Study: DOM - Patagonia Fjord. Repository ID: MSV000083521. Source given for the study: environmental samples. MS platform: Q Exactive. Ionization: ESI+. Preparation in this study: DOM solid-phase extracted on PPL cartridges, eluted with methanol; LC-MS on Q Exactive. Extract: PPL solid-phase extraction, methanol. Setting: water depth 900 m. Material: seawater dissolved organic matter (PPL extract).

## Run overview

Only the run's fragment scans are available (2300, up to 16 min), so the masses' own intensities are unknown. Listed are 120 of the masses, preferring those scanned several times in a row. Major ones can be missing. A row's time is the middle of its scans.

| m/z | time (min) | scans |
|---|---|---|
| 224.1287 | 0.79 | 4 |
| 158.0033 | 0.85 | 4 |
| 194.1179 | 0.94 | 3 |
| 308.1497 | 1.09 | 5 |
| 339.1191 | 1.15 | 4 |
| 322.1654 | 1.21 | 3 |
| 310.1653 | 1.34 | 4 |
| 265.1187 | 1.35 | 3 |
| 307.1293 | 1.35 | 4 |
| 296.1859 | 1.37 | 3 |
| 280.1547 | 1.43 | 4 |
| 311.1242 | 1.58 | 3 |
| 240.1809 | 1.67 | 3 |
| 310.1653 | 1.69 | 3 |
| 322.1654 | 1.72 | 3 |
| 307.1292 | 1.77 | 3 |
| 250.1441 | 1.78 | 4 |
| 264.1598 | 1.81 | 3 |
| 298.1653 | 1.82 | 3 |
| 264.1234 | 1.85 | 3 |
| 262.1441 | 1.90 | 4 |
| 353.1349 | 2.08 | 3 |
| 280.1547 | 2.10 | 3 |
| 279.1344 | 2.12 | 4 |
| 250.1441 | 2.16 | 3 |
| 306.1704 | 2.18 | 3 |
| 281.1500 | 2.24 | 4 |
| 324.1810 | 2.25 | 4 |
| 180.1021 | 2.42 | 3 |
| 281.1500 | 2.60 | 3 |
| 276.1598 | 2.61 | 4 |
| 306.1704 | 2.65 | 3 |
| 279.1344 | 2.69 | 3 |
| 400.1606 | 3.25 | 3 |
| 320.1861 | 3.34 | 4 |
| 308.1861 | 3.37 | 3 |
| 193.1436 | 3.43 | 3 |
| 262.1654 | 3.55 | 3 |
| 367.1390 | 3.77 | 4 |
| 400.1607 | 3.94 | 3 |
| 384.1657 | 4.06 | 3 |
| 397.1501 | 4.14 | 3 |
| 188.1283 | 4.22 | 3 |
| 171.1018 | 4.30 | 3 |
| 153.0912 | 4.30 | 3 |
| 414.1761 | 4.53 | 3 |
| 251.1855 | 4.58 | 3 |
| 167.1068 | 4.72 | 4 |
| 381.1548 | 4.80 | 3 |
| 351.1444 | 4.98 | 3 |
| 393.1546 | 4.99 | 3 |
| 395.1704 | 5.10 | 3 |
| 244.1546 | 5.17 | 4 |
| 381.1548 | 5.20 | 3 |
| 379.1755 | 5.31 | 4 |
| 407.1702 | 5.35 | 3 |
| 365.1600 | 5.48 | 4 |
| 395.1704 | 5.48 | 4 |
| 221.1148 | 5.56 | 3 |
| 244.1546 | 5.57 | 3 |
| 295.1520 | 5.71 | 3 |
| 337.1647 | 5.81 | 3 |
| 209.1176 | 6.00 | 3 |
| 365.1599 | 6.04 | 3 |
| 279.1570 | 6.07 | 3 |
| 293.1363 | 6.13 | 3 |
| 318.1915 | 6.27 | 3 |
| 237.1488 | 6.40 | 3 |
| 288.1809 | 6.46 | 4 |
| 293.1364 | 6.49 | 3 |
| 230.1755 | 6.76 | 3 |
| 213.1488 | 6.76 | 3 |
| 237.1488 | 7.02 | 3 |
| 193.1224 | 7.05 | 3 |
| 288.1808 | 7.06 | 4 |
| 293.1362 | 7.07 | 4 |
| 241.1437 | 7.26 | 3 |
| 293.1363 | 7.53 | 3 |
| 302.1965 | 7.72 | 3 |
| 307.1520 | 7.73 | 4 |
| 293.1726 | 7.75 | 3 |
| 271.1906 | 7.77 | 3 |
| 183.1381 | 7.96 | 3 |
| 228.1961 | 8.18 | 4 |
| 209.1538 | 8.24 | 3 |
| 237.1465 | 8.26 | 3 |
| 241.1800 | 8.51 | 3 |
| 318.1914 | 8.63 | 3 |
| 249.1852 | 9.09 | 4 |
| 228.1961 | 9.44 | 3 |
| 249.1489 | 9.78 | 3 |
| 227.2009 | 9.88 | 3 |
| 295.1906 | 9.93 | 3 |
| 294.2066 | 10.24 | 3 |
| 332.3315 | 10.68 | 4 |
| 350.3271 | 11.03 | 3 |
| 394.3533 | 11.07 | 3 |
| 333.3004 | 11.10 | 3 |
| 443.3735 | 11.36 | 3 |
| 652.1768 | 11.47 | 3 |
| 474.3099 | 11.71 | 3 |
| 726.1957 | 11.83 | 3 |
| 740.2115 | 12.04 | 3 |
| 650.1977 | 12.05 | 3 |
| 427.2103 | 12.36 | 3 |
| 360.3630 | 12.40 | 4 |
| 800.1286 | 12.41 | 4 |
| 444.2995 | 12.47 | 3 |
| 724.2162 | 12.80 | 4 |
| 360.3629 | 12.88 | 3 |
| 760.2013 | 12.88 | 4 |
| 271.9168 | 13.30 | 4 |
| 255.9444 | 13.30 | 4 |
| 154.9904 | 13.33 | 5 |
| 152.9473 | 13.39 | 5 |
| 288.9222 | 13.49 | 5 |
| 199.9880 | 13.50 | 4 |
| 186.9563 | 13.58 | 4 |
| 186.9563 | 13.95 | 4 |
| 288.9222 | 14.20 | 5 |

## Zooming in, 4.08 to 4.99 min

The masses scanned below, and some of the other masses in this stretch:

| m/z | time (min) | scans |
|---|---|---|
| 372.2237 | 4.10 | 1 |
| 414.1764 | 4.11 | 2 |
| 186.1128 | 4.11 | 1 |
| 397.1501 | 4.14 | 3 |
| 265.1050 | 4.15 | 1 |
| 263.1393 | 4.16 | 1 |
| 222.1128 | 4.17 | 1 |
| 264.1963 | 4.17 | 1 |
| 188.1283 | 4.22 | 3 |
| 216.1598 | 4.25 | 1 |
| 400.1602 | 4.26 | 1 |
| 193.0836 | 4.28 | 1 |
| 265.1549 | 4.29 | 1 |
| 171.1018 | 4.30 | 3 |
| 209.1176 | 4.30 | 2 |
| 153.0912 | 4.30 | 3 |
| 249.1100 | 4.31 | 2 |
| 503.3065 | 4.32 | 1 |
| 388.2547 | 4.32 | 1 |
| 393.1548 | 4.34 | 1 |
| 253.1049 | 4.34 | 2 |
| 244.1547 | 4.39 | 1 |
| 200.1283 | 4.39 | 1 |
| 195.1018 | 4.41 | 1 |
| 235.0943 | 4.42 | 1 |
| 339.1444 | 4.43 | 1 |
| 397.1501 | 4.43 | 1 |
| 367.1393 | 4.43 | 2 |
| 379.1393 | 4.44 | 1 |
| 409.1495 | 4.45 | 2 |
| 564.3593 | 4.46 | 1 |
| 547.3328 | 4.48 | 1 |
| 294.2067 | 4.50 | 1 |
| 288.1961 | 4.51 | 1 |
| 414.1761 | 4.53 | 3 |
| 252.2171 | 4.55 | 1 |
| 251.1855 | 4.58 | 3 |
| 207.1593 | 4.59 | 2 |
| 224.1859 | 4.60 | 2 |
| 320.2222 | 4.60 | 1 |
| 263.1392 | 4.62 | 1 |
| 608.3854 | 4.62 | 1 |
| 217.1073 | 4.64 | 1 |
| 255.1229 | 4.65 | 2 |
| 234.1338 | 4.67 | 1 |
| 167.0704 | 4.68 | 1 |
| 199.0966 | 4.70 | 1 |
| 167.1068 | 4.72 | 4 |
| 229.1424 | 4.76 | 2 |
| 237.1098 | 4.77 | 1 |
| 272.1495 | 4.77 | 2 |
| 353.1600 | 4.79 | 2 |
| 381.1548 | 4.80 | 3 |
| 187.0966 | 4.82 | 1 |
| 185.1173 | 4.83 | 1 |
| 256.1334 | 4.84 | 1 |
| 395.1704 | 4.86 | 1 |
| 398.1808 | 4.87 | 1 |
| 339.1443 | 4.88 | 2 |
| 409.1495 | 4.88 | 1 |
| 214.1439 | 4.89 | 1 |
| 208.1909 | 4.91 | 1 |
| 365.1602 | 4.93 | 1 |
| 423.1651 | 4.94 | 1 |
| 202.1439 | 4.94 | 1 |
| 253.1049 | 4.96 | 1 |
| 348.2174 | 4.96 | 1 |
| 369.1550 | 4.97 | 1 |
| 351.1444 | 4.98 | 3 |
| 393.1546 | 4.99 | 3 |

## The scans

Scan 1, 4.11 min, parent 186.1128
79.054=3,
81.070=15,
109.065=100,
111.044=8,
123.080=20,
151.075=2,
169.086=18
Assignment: Assigned ions: 169.086 C9H13O3+, 109.065 C7H9O+. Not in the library, but it fragments like a known compound (NCC1(CC(=O)O)CC2CCCC21) offset by +1.9793 = +O -CH2. Likely C9H15NO3, observed as [M+H]+. Treat the relationship as a lead only.

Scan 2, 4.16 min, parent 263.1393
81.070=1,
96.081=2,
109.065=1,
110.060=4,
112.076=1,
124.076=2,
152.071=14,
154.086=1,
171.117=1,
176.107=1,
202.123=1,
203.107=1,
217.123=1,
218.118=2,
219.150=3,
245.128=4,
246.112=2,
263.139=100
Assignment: Composition C14H19N2O3+; not identified further. Another ion of the same compound would help confirm this.

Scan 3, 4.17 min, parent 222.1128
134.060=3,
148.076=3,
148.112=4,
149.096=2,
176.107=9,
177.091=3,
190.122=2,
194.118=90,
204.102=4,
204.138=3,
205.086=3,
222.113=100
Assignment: Fragments: 204.102 C12H14NO2+, 194.118 C11H16NO2+, 176.107 C11H14NO+, 148.112 C10H14N+. Composition C12H16NO3+; not identified further.

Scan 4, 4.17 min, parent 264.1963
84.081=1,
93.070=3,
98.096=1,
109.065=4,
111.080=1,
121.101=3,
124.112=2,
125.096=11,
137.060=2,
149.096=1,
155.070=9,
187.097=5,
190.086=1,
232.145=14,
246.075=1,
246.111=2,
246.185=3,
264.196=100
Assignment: Losses from the precursor: H2O to 246.185. Composition C16H26NO2+; not identified further.

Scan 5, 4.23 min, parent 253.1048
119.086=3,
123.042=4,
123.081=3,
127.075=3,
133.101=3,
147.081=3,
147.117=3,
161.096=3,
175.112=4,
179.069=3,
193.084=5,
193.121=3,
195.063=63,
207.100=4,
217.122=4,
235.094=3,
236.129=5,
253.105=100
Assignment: C11H18NaO5+; most likely C11H18O5 as [M+Na]+. No structure assigned.

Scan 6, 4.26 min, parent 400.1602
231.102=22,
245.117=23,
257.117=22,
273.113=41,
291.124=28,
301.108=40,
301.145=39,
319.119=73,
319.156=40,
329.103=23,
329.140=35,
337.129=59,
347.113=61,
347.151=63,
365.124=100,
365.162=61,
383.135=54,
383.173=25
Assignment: Assigned product ions: 383.135 C18H23O9+, 347.113 C18H19O7+. C18H26NO9+; most likely C18H22O9 as [M+NH4]+. No structure assigned.

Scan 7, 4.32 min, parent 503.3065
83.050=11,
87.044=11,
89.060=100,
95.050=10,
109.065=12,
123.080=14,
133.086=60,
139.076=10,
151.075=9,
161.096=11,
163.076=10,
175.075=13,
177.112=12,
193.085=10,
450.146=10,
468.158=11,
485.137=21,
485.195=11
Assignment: [M+H]+ of C22H46O12, probably undecaethylene glycol, OCCOCCOCCOCCOCCOCCOCCOCCOCCOCCOCCO.
Possible structures for C22H46O12 [M+H]+ (probability): undecaethylene glycol, OCCOCCOCCOCCOCCOCCOCCOCCOCCOCCOCCO 83%; other 17%

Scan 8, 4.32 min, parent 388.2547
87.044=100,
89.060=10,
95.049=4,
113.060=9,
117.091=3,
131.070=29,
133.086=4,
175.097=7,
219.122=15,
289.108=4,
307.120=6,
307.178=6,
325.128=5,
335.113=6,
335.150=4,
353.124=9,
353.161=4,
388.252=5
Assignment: Assigned product ions: 131.070 C6H11O3+, 89.060 C4H9O2+, 87.044 C4H7O2+. [M+NH4]+ of C16H34O9; best candidate, uncertain: Octaethylene glycol, OCCOCCOCCOCCOCCOCCOCCOCCO.
Possible structures for C16H34O9 [M+NH4]+ (probability): Octaethylene glycol, OCCOCCOCCOCCOCCOCCOCCOCCO 56%; other 44%

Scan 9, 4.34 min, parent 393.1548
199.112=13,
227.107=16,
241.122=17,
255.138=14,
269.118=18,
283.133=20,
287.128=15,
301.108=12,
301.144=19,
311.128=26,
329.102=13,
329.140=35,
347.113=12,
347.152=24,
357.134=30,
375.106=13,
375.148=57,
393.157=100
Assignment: Losses from the precursor: 2 H2O to 357.134, C2H6O to 347.113. Peaks explained: 357.134 C20H21O6+, 311.128 C19H19O4+, 301.144 C18H21O4+, 283.133 C18H19O3+, 269.118 C17H17O3+, 241.122 C16H17O2+. Composition C20H25O8+; not identified further.

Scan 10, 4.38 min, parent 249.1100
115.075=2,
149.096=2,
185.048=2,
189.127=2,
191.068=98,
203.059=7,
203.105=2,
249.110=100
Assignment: C12H18NaO4+; most likely C12H18O4 as [M+Na]+. No structure assigned.

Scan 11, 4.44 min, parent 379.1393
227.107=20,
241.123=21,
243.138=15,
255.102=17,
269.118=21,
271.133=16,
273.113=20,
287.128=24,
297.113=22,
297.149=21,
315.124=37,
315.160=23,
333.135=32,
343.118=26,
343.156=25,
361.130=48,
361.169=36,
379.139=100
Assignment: Losses from the precursor: 2 H2O to 343.118, CH2O2 + H2O to 315.124. Assigned product ions: 343.118 C19H19O6+, 315.124 C18H19O5+, 287.128 C17H19O4+. Composition C19H23O8+; not identified further.

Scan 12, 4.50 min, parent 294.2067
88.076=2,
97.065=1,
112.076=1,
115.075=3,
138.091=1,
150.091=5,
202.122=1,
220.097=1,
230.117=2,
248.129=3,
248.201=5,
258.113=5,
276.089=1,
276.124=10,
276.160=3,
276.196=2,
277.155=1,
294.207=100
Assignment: Losses from the precursor: H2O to 276.196, CH2O2 to 248.201. Ion formula probably C17H28NO3+. The call may need more than this one scan.

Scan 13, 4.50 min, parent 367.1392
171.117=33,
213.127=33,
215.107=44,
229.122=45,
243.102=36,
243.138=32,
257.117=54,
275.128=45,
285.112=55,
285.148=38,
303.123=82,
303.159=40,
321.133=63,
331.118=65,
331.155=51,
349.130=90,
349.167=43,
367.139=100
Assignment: Losses from the precursor: 2 H2O to 331.118, CH2O2 to 321.133, CH2O2 + H2O to 303.123. Fragment formulas: 331.118 C18H19O6+, 321.133 C17H21O6+, 303.123 C17H19O5+. C18H23O8+; most likely C18H22O8 as [M+H]+. No structure assigned.

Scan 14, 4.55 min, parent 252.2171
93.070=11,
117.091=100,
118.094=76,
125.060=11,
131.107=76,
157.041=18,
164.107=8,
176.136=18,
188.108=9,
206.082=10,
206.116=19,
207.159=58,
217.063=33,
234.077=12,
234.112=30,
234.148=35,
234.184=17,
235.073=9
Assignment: Losses from the precursor: C2H7N to 207.159. Ion formula probably C12H30NO4+.

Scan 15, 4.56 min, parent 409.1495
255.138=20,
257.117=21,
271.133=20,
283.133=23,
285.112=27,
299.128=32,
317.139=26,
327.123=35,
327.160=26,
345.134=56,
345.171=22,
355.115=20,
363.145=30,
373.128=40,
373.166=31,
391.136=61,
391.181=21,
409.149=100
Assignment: Losses from the precursor: 2 H2O to 373.128, CH2O2 + H2O to 345.134. Composition C20H25O9+; not identified further.

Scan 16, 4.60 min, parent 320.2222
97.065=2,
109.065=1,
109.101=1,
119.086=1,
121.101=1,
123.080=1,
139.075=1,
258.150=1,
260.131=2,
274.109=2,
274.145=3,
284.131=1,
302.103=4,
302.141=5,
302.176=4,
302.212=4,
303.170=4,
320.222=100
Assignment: Losses from the precursor: H2O to 302.212. Composition C19H30NO3+; not identified further. This scan alone may not settle the call.

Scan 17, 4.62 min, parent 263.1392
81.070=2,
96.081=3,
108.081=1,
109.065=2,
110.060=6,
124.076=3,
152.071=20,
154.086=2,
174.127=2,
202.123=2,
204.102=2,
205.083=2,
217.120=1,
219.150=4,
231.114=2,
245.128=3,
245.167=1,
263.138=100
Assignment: Losses from the precursor: H2O to 245.128, CO2 to 219.150. Ion formula probably C14H19N2O3+. The call may need more than this one scan.

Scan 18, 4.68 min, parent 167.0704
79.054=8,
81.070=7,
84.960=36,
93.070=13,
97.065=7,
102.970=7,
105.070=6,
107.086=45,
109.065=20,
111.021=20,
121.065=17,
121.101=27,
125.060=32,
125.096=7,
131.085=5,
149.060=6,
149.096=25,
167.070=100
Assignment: Losses from the precursor: C2H2O to 125.060, CH2O2 to 121.065, C2H2O3 to 93.070, C3H2O3 to 81.070. Assigned product ions: 125.060 C7H9O2+, 121.065 C8H9O+, 109.065 C7H9O+, 93.070 C7H9+, 81.070 C6H9+, 79.054 C6H7+. C9H11O3+; most likely C9H10O3 as [M+H]+. No structure assigned.
Possible structures for C9H10O3 [M+H]+ (probability): 3-phenyllactic acid, O=C(O)C(O)Cc1ccccc1 6%; 3-[5-(hydroxymethyl)furan-2-yl]-2-methylprop-2-enal, CC(C=O)=Cc1ccc(CO)o1 4%; other 90%

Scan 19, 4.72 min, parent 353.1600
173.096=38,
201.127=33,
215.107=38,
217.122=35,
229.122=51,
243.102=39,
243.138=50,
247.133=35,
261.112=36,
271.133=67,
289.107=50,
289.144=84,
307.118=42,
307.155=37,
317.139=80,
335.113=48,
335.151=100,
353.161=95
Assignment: Losses from the precursor: 2 H2O to 317.139, C2H6O to 307.118, CH2O2 + H2O to 289.144, C6H12O6 to 173.096. Assigned product ions: 317.139 C18H21O5+, 289.144 C17H21O4+, 271.133 C17H19O3+. C18H25O7+; most likely C18H24O7 as [M+H]+. No structure assigned.
Possible structures for C18H24O7 [M+H]+ (probability): CC1C(=O)OC2CC34C5CC(C(C)(C)C)C3C(O)OC4(C(=O)O5)C21O 12%; CC(O)C1OC(=O)CC2C1CC1OC(=O)C3(C)C(O)C4OC4C2(C)C13 (in silico) 11%; C=C(C)C1C2OC(=O)C1C1(O)C3OC3C3(CCC(C)(O)O3)C1(C)C2O 4%; CC(O)C1OC(=O)CC2C3(C)C(O)CCC4(C)C(=O)OC(C43)C3OC132 (in silico) 3%; other 70%

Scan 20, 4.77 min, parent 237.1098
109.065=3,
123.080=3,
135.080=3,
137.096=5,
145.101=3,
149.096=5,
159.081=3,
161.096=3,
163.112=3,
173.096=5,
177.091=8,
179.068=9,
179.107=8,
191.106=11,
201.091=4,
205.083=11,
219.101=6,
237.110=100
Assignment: Losses from the precursor: CH4O to 205.083. C11H18NaO4+; most likely C11H18O4 as [M+Na]+. No structure assigned. This scan alone may not settle the call.

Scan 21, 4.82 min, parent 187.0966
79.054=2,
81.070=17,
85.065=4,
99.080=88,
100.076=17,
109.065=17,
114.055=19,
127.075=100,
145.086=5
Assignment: Losses from the precursor: C2H4O2 to 127.075. Fragment formulas: 127.075 C7H11O2+, 109.065 C7H9O+, 99.080 C6H11O+, 81.070 C6H9+. C9H15O4+; most likely C9H14O4 as [M+H]+. No structure assigned.

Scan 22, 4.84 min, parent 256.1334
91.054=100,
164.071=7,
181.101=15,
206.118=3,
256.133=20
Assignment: Assigned product ions: 181.101 C14H13+, 164.071 C9H10NO2+, 91.054 C7H7+. Composition C16H18NO2+; not identified further.

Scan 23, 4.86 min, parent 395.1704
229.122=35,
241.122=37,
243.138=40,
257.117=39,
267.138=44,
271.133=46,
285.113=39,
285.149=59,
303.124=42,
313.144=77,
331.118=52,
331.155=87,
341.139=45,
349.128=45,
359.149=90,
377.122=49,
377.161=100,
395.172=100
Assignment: Losses from the precursor: 2 H2O to 359.149, C2H6O to 349.128, 3 H2O to 341.139, CH2O2 + H2O to 331.155. Assigned product ions: 359.149 C20H23O6+, 331.155 C19H23O5+, 331.118 C18H19O6+, 313.144 C19H21O4+, 285.149 C18H21O3+, 271.133 C17H19O3+. C20H27O8+; most likely C20H26O8 as [M+H]+. No structure assigned.

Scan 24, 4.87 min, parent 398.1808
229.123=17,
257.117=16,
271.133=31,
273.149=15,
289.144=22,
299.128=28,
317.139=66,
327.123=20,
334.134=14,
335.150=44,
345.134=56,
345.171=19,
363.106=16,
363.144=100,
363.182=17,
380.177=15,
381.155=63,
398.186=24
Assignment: C19H28NO8+; most likely C19H24O8 as [M+NH4]+. No structure assigned.

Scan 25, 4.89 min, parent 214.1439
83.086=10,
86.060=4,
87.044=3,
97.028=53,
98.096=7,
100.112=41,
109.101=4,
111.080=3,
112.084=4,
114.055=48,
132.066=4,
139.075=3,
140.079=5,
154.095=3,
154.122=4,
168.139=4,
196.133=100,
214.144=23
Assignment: C11H20NO3+; most likely C11H19NO3 as [M+H]+. No structure assigned.

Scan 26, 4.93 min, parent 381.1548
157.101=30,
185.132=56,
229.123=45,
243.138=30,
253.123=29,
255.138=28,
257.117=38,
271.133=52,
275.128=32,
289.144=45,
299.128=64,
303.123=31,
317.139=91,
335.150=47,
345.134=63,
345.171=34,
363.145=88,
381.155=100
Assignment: Elutes with scan 24, and together they fit one molecule, C19H24O8, as [M+NH4]+ there and [M+H]+ here. So this ion is probably C19H25O8+.

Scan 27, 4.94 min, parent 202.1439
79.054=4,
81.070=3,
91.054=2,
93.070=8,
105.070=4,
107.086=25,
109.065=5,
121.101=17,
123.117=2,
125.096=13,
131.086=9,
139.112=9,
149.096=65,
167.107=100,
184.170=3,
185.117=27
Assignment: Assigned ions: 167.107 C10H15O2+, 149.096 C10H13O+. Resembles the [M+NH4]+ spectrum of gamma-Octanolactone (CCCCC1CCC(=O)O1, m/z 160.1332); the precursor differs by +C2H2O. So [M+NH4]+ of C10H16O3. The formula is firmer than the structure.

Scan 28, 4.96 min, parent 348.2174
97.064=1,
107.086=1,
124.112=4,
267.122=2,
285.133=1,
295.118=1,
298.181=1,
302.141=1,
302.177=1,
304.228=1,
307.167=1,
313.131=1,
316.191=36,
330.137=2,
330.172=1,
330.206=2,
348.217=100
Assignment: Losses from the precursor: CH4O to 316.191. Ranked ion formulas (unconfirmed): C20H30NO4+, score 0.94. The first would be C20H29NO4 as [M+H]+. If C20H30NO4+: fragment formulas: 330.206 C20H28NO3+, 316.191 C19H26NO3+, 124.112 C8H14N+.

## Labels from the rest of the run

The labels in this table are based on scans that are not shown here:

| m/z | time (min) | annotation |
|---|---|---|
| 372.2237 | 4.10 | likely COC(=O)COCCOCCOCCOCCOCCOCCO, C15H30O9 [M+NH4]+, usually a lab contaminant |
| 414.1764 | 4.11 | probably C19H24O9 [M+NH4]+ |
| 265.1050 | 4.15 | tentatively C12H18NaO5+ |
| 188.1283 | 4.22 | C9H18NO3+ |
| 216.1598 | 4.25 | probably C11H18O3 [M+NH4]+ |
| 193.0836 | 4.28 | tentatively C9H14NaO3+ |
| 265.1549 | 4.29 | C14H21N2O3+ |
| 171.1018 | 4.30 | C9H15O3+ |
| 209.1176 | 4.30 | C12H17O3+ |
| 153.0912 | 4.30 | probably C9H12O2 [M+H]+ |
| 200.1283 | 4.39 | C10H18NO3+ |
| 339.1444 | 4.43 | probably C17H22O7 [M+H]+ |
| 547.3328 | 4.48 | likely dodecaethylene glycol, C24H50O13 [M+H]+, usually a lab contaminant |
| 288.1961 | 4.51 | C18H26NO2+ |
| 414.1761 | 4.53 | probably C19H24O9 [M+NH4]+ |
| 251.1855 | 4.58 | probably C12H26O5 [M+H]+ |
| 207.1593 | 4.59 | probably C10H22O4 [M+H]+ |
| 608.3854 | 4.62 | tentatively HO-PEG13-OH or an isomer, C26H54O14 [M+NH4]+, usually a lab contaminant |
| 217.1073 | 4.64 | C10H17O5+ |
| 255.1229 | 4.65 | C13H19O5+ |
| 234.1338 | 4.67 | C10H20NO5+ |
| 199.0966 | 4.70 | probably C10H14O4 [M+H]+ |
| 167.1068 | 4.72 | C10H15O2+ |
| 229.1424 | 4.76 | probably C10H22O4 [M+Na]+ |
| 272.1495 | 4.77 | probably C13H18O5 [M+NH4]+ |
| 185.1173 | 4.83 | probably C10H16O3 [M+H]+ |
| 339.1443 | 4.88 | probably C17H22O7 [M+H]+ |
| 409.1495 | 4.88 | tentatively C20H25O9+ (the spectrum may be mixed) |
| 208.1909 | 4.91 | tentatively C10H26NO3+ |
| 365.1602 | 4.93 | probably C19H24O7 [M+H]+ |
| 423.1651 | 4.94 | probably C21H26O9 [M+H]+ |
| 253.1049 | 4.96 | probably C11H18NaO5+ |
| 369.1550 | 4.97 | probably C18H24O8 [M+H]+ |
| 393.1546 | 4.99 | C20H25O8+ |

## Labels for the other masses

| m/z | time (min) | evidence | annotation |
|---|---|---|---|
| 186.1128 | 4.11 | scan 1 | probably C9H15NO3 [M+H]+ |
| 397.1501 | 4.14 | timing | probably [M+H]+ of the molecule that gives 414.1764 (C19H24O9) |
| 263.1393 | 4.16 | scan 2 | probably C14H19N2O3+ |
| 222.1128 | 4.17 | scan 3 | C12H16NO3+ |
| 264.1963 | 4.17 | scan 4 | probably C16H26NO2+ |
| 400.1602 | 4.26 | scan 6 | probably C18H22O9 [M+NH4]+ |
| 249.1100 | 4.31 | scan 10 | probably C12H18O4 [M+Na]+ |
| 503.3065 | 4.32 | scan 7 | likely undecaethylene glycol, C22H46O12 [M+H]+, usually a lab contaminant |
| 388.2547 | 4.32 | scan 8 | tentatively Octaethylene glycol, C16H34O9 [M+NH4]+, usually a lab contaminant |
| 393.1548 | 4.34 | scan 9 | C20H25O8+ |
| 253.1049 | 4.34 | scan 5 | probably C11H18O5 [M+Na]+ |
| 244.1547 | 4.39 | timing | probably [M+NH4]+ of the molecule that gives 249.1100 (C12H18O4) |
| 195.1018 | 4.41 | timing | probably [M+H-2H2O]+ of the molecule that gives 253.1049 (C11H18O5) |
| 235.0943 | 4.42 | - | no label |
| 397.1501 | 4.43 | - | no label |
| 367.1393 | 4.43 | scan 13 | probably C18H22O8 [M+H]+ |
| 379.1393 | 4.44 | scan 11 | C19H23O8+ |
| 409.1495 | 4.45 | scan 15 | C20H25O9+ |
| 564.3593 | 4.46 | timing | probably [M+NH4]+ of the molecule that gives 547.3328 (likely dodecaethylene glycol), usually a lab contaminant |
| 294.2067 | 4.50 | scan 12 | tentatively C17H28NO3+ |
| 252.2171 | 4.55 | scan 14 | tentatively C12H30NO4+ |
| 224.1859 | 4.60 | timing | probably [M+NH4]+ of the molecule that gives 207.1593 (C10H22O4) |
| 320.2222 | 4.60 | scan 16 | probably C19H30NO3+ |
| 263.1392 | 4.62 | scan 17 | tentatively C14H19N2O3+ |
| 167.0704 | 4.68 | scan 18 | probably C9H10O3 [M+H]+ |
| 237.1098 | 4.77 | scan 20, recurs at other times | probably C11H18O4 [M+Na]+ (perhaps background, or a peak's tail) |
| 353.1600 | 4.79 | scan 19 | probably C18H24O7 [M+H]+ |
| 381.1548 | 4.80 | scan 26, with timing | probably [M+H]+ of the molecule that gives 398.1808 (C19H24O8) |
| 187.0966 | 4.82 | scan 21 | probably C9H14O4 [M+H]+ |
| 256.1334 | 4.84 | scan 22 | C16H18NO2+ |
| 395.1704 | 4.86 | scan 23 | probably C20H26O8 [M+H]+ |
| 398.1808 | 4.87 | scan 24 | probably C19H24O8 [M+NH4]+ |
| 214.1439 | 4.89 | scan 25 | probably C11H19NO3 [M+H]+ |
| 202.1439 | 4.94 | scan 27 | probably C10H16O3 [M+NH4]+ |
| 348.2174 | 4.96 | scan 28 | no label |
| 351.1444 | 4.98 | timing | probably [M+H-H2O]+ of the molecule that gives 369.1550 (C18H24O8) |

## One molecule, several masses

- At 4.11 min, 2 masses probably come from one molecule, C19H24O9: 414.1764 [M+NH4]+ and 397.1501 [M+H]+.
- At 4.31 min, 2 masses probably come from one molecule, C12H18O4: 249.1100 [M+Na]+ and 244.1547 [M+NH4]+.
- At 4.34 min, 2 masses probably come from one molecule, C11H18O5: 253.1049 [M+Na]+ and 195.1018 [M+H-2H2O]+.
- At 4.48 min, 2 masses probably come from one molecule, likely dodecaethylene glycol (C24H50O13), usually a lab contaminant: 547.3328 [M+H]+ and 564.3593 [M+NH4]+.
- At 4.59 min, 2 masses probably come from one molecule, C10H22O4: 207.1593 [M+H]+ and 224.1859 [M+NH4]+.
- At 4.87 min, 2 masses probably come from one molecule, C19H24O8: 398.1808 [M+NH4]+ and 381.1548 [M+H]+.
- At 4.97 min, 2 masses probably come from one molecule, C18H24O8: 369.1550 [M+H]+ and 351.1444 [M+H-H2O]+.